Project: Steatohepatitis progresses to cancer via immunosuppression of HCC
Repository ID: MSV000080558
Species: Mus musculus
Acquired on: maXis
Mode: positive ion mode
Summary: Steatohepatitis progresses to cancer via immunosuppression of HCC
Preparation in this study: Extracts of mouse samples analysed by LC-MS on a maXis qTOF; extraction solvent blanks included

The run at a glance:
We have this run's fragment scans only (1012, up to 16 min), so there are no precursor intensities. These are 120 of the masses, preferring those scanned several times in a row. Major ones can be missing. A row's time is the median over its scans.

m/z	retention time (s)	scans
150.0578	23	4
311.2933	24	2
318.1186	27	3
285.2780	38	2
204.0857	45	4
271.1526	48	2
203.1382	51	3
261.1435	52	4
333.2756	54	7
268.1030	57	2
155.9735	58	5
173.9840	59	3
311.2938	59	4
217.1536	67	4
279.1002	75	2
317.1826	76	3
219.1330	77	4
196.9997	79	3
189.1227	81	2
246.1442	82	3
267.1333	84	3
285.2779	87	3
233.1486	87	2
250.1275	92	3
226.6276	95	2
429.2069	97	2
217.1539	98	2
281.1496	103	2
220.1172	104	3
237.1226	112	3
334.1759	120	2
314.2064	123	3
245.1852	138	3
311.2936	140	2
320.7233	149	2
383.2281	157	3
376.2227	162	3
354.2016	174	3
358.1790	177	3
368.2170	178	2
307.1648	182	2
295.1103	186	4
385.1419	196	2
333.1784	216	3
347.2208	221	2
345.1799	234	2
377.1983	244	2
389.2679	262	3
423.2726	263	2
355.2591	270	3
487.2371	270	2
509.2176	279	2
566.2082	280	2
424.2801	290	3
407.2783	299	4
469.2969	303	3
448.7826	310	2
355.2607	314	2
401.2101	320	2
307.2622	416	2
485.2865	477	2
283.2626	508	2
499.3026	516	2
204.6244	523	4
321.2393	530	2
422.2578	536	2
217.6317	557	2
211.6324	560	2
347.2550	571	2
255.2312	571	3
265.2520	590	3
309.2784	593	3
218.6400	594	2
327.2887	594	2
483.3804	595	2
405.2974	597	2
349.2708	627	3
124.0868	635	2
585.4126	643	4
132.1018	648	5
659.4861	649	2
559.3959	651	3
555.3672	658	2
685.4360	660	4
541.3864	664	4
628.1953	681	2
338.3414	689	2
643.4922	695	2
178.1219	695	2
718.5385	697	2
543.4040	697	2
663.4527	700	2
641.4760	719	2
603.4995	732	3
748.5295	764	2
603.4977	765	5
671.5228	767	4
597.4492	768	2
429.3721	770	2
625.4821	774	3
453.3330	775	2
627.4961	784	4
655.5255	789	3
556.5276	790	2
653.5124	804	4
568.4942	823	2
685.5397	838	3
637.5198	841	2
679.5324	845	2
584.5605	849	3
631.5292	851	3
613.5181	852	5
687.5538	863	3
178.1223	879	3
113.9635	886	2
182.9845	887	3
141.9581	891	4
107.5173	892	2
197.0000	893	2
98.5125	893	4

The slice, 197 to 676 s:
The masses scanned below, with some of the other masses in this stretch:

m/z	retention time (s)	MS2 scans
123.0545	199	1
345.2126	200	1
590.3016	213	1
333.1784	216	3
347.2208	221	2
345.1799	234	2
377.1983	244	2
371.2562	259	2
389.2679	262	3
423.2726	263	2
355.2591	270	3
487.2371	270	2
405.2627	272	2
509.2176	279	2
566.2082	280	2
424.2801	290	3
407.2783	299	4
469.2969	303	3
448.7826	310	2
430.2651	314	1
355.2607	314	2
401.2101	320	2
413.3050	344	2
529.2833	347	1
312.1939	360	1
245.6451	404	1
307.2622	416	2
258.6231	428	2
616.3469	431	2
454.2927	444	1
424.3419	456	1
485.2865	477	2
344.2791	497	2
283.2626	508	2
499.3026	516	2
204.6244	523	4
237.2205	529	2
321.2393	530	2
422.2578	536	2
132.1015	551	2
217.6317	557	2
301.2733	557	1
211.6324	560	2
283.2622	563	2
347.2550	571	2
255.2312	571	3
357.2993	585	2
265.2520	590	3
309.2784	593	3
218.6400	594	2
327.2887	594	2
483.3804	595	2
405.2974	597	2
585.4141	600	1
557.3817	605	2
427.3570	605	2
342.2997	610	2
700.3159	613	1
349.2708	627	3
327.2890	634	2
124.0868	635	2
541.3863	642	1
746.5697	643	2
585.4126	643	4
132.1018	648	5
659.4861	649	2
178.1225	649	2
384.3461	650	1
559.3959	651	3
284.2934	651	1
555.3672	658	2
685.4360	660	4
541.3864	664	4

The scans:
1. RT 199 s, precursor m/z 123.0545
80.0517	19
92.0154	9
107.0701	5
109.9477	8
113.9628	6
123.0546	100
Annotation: Tentative composition C6H7N2O+.

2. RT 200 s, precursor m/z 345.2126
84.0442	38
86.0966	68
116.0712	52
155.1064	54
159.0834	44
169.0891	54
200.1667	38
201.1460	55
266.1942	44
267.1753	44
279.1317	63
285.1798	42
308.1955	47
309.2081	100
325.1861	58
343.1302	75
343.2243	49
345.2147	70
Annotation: Tentative composition C15H29N4O5+. The call may need more than this one scan.

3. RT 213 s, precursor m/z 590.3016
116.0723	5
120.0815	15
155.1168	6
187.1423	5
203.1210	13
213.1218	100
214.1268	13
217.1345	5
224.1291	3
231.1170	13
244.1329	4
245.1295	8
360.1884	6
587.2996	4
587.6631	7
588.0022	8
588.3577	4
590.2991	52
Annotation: Likely formula C29H43N5O6S ([M+H]+, ion C29H44N5O6S+). Estimated probability 0.94. Class: Polypeptides.
Assigned peaks: 590.2991 = C29H44N5O6S+ (precursor); 213.1218 = C10H17N2O3+; 203.1210 = C9H19N2OS+; 155.1168 = C8H15N2O+; 120.0815 = C8H10N+
Chance of each structure for C29H43N5O6S [M+H]+: 0.20 CSCCC(NC(=O)C(N)C(C)C)C(=O)NC(Cc1ccccc1)C(=O)N1CCCC1C(=O)N1CCCC1C(=O)O (in silico); 0.80 none of these

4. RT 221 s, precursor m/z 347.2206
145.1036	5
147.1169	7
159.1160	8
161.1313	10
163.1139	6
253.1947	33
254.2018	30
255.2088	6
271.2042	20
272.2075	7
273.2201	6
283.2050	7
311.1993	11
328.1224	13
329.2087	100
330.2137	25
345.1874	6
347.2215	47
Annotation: Ion formula C21H31O4+; adduct and structure open. Estimated probability 1.00. Class: Steroids and steroid derivatives.
Assigned peaks: 347.2215 = C21H31O4+ (precursor); 329.2087 = C21H29O3+ loss of H2O; 311.1993 = C21H27O2+ loss of 2 H2O; 283.2050 = C20H27O+ loss of CH2O2 + H2O; 273.2201 = C19H29O+ loss of C2H2O3; 271.2042 = C19H27O+ loss of C2H4O3; 255.2088 = C19H27+ loss of C2H4O4; 254.2018 = C19H26+•; 253.1947 = C19H25+ loss of C2H6O4; 161.1313 = C12H17+ loss of C9H14O4; 159.1160 = C12H15+ loss of C9H16O4; 147.1169 = C11H15+

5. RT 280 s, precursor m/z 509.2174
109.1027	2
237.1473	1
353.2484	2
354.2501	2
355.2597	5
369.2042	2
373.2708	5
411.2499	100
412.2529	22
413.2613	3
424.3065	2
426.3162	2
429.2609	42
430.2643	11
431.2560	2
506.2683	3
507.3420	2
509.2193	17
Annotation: Likely formula C24H38O8S ([M+Na]+, ion C24H38NaO8S+). Estimated probability 0.98. Class: Steroids and steroid derivatives.
Assigned peaks: 509.2193 = C24H38NaO8S+ (precursor); 429.2609 = C24H38NaO5+ loss of SO3; 411.2499 = C24H36NaO4+ loss of H2O4S; 373.2708 = C22H38NaO3+ loss of C2O5S; 355.2597 = C22H36NaO2+ loss of C2H2O6S
Chance of each structure for C24H38O8S [M+Na]+: 0.13 CC(CCC(=O)O)C1CCC2C3C(O)CC4CC(OS(=O)(=O)O)CCC4(C)C3CC(=O)C12C (in silico); 0.13 CC(CCC(=O)O)C1CCC2C3C(OS(=O)(=O)O)CC4CC(=O)CCC4(C)C3CC(O)C12C; 0.03 CC(CCC(=O)O)C1CCC2C3C(=O)CC4CC(O)CCC4(C)C3CC(OS(=O)(=O)O)C12C (in silico); 0.71 none of these

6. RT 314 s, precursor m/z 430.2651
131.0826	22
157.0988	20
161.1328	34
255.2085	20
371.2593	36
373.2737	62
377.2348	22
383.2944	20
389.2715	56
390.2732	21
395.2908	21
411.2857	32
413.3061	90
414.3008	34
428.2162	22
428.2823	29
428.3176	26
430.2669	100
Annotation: Fragments with one fitting formula: 161.1328 C12H17+.

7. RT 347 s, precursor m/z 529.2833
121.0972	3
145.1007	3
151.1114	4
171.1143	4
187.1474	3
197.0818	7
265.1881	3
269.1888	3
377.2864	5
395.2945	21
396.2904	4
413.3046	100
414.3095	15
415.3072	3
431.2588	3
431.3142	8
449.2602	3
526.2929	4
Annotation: Tentative composition C27H45O8S+. Estimated probability 0.66. Class: Steroids and steroid derivatives.
Assigned peaks: 431.3142 = C27H43O4+ loss of H2O4S; 413.3046 = C24H45O3S+ loss of C3O5; 395.2945 = C24H43O2S+ loss of C3H2O6

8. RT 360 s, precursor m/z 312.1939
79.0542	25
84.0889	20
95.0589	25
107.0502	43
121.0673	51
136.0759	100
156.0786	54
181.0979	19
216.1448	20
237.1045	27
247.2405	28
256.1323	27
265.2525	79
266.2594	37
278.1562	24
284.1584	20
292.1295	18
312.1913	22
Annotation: Neutral losses: C4H8 to 256.1323. Fragments with one fitting formula: 136.0759 C8H10NO+, 79.0542 C6H7+. Possible markers: 136.0759 (tyrosine immonium).

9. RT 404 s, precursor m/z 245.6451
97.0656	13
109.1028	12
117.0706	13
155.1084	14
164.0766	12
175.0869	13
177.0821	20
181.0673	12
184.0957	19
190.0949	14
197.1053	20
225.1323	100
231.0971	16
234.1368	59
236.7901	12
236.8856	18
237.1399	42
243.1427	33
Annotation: Unassigned.

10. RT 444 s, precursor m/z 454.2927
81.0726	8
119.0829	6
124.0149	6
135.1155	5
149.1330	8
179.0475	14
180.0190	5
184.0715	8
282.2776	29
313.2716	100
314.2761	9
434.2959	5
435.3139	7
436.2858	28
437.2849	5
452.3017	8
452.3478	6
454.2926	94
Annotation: Ion formula C21H45NO7P+; adduct and structure open. Estimated probability 0.98.
Assigned peaks: 454.2926 = C21H45NO7P+ (precursor); 313.2716 = C19H37O3+ loss of C2H8NO4P; 282.2776 = C18H36NO+ loss of C3H9O6P; 149.1330 = C11H17+; 135.1155 = C10H15+; 124.0149 = C2H7NO3P+

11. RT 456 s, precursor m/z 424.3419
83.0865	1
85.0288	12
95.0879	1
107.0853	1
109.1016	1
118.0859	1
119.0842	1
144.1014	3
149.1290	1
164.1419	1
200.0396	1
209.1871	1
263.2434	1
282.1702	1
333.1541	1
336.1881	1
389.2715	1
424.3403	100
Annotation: Ion formula C25H46NO4+; adduct and structure open. Estimated probability 0.95. Class: Fatty Acyls.
Assigned peaks: 424.3403 = C25H46NO4+ (precursor); 282.1702 = C15H24NO4+ loss of C10H22; 164.1419 = C11H18N+; 144.1014 = C7H14NO2+; 119.0842 = C9H11+; 118.0859 = C5H12NO2+; 109.1016 = C8H13+; 107.0853 = C8H11+; 85.0288 = C4H5O2+

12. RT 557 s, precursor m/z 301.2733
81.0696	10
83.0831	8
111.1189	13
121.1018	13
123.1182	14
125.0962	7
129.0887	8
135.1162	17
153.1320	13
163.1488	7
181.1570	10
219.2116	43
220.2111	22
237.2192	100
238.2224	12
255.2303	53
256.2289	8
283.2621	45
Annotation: Likely formula C18H36O3 ([M+H]+, ion C18H37O3+). Estimated probability 0.96.
Assigned peaks: 283.2621 = C18H35O2+ loss of H2O; 255.2303 = C16H31O2+ loss of C2H6O; 237.2192 = C16H29O+; 219.2116 = C16H27+; 163.1488 = C12H19+; 135.1162 = C10H15+; 125.0962 = C8H13O+; 121.1018 = C9H13+; 81.0696 = C6H9+
Chance of each structure for C18H36O3 [M+H]+: 0.06 ethyl 10-hydroxyhexadecanoate, CCCCCCC(O)CCCCCCCCC(=O)OCC; 0.05 ethyl 11-hydroxyhexadecanoate, CCCCCC(O)CCCCCCCCCC(=O)OCC; 0.04 ethyl 16-hydroxyhexadecanoate, CCOC(=O)CCCCCCCCCCCCCCCO; 0.85 none of these

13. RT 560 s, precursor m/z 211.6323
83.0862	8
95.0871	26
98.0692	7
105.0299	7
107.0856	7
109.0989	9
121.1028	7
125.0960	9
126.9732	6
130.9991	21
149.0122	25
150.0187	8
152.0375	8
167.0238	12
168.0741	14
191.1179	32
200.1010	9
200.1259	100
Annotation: No annotation.

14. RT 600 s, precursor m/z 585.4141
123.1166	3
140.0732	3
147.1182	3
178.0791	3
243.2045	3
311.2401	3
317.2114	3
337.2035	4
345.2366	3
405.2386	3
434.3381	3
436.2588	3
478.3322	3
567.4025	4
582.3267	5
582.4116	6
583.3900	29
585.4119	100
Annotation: Neutral losses: H2O to 567.4025. Fragments with one fitting formula: 123.1166 C9H15+.

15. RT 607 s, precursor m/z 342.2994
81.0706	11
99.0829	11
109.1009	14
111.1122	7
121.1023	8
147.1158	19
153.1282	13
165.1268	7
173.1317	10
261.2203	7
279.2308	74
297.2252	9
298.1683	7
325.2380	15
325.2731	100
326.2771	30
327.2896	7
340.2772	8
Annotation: Ion formula C20H40NO3+; adduct and structure open. Estimated probability 0.98.
Assigned peaks: 325.2731 = C20H37O3+ loss of NH3; 279.2308 = C18H31O2+; 261.2203 = C18H29O+; 173.1317 = C13H17+; 165.1268 = C11H17O+; 147.1158 = C11H15+; 109.1009 = C8H13+; 81.0706 = C6H9+

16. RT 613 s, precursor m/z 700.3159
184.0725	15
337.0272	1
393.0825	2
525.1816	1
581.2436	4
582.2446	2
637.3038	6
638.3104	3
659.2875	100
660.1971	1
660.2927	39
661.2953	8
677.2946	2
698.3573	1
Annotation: Formula candidates: C33H50NO15+ 0.21.

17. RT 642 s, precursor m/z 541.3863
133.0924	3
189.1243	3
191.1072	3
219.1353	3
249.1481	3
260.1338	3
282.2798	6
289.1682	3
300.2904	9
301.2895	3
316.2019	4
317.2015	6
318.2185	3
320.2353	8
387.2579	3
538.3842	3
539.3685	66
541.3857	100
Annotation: Tentative composition C34H53O5+. This scan alone may not settle the call.

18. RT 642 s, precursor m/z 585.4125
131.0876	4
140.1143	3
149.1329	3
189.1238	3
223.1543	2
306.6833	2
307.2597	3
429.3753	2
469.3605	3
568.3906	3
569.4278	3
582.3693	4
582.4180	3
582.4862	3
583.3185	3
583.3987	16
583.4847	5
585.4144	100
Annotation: Fragments with one fitting formula: 149.1329 C11H17+.

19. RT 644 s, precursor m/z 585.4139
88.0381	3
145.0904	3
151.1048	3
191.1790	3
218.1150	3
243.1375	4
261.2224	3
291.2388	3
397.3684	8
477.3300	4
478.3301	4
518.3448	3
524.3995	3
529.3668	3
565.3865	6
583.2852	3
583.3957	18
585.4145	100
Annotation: Fragments with one fitting formula: 88.0381 C3H6NO2+.

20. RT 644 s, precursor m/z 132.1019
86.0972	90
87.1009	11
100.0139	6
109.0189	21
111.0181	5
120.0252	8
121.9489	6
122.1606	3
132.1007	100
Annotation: Tentatively Leucine, CC(C)CC(N)C(=O)O or a related isomer (C6H13NO2, [M+H]+). Estimated probability 0.57. Class: Carboxylic acids and derivatives. This scan alone may not settle the call.
Assigned peaks: 132.1007 = C6H14NO2+ (precursor); 86.0972 = C5H12N+ loss of CH2O2

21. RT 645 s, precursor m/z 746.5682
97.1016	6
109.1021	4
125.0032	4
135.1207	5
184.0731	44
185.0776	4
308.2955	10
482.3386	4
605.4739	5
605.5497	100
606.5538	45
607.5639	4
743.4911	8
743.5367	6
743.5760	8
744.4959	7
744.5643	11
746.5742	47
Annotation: Ion formula C41H81NO8P+; adduct and structure open. Estimated probability 1.00. Class: Glycerophospholipids.
Assigned peaks: 746.5742 = C41H81NO8P+ (precursor); 607.5639 = C39H75O4+ loss of C2H6NO4P; 605.5497 = C39H73O4+ loss of C2H8NO4P; 308.2955 = C20H38NO+; 184.0731 = C5H15NO4P+; 97.1016 = C7H13+

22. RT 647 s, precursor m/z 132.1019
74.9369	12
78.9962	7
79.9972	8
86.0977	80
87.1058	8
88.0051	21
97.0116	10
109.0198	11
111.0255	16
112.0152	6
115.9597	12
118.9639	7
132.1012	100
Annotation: Ion formula C6H14NO2+; adduct and structure open.

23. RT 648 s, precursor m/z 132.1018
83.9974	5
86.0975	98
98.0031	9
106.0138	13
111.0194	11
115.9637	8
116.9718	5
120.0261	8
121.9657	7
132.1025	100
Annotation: Ion formula C6H14NO2+; adduct and structure open. This scan alone may not settle the call.

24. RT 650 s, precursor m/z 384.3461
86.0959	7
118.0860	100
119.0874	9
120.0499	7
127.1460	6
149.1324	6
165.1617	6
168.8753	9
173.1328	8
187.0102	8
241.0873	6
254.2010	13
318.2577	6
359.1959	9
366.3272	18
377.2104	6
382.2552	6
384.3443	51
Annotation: Ion formula C23H46NO3+; adduct and structure open. Estimated probability 0.98. Class: Carboxylic acids and derivatives.
Assigned peaks: 384.3443 = C23H46NO3+ (precursor); 173.1328 = C13H17+; 149.1324 = C11H17+; 118.0860 = C5H12NO2+; 86.0959 = C5H12N+

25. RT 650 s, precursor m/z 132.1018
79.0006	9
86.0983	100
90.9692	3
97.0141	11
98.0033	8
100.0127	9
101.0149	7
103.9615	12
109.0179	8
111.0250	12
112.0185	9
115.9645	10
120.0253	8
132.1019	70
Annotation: Ion formula C6H14NO2+; adduct and structure open. This scan alone may not settle the call.

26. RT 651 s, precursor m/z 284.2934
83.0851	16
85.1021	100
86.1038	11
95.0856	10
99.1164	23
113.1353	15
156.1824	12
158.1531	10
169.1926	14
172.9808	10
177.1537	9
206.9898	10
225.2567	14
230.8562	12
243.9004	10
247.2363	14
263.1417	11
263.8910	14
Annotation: Ion formula C18H38NO+; adduct and structure open. Estimated probability 0.91.
Assigned peaks: 225.2567 = C16H33+ loss of C2H5NO; 158.1531 = C9H20NO+ loss of C9H18; 99.1164 = C7H15+ loss of C11H23NO; 95.0856 = C7H11+; 85.1021 = C6H13+ loss of C12H25NO; 83.0851 = C6H11+

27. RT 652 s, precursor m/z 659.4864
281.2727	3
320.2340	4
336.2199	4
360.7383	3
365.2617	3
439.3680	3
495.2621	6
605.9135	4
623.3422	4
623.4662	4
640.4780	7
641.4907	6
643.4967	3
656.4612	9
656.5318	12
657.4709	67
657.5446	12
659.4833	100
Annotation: Tentative composition C40H67O7+.

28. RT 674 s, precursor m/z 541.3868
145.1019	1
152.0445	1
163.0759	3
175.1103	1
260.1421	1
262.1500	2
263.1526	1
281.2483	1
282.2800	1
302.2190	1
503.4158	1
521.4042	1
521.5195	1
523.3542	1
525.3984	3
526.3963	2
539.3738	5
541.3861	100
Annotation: Tentative composition C32H54NaO5+. Another ion of the same compound would help confirm this.

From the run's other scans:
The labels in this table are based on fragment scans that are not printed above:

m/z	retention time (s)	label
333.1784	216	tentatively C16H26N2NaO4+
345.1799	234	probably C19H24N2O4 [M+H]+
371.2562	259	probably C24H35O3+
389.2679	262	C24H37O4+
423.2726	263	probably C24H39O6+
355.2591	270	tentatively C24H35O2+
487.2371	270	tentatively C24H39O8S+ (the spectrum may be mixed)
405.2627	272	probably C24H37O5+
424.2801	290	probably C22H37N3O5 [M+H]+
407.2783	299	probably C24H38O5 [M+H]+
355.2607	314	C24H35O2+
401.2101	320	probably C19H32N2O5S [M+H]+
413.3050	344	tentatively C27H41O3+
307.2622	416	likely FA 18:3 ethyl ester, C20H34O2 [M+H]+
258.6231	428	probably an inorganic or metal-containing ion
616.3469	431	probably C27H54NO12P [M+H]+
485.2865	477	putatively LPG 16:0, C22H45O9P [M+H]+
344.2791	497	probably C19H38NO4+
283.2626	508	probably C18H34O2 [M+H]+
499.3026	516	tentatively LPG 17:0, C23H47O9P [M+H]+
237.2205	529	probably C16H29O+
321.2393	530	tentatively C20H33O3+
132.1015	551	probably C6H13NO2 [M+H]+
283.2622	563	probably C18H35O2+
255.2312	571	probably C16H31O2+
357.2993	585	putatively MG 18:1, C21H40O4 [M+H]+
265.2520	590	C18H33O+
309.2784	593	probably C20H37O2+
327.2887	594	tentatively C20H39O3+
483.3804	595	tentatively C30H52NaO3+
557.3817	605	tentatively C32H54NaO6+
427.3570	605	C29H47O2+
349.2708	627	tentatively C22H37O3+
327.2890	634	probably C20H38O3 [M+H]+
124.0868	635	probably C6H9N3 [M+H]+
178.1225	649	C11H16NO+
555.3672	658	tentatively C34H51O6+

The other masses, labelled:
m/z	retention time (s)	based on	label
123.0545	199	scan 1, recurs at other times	tentatively C6H7N2O+ (perhaps background, or a peak's tail)
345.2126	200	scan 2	tentatively C15H29N4O5+
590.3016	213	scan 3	probably C29H43N5O6S [M+H]+
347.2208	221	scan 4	C21H31O4+
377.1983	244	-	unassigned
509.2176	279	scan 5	probably C24H38O8S [M+Na]+
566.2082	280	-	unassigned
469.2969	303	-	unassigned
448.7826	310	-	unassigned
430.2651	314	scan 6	unassigned
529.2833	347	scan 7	tentatively C27H45O8S+
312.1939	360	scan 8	unassigned
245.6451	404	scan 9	unassigned
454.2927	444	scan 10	C21H45NO7P+
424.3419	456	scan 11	C25H46NO4+
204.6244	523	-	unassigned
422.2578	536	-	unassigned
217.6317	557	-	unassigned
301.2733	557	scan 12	probably C18H36O3 [M+H]+
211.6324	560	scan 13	unassigned
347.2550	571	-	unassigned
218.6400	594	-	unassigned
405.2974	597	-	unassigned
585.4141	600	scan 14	unassigned
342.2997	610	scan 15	C20H40NO3+
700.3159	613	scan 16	unassigned
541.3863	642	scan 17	tentatively C34H53O5+
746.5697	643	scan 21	C41H81NO8P+
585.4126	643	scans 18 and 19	unassigned
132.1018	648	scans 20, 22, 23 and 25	tentatively Leucine or an isomer, C6H13NO2 [M+H]+
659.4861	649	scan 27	tentatively C40H67O7+
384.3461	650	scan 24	C23H46NO3+
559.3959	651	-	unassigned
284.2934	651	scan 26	C18H38NO+
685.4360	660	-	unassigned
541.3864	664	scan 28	tentatively C32H54NaO5+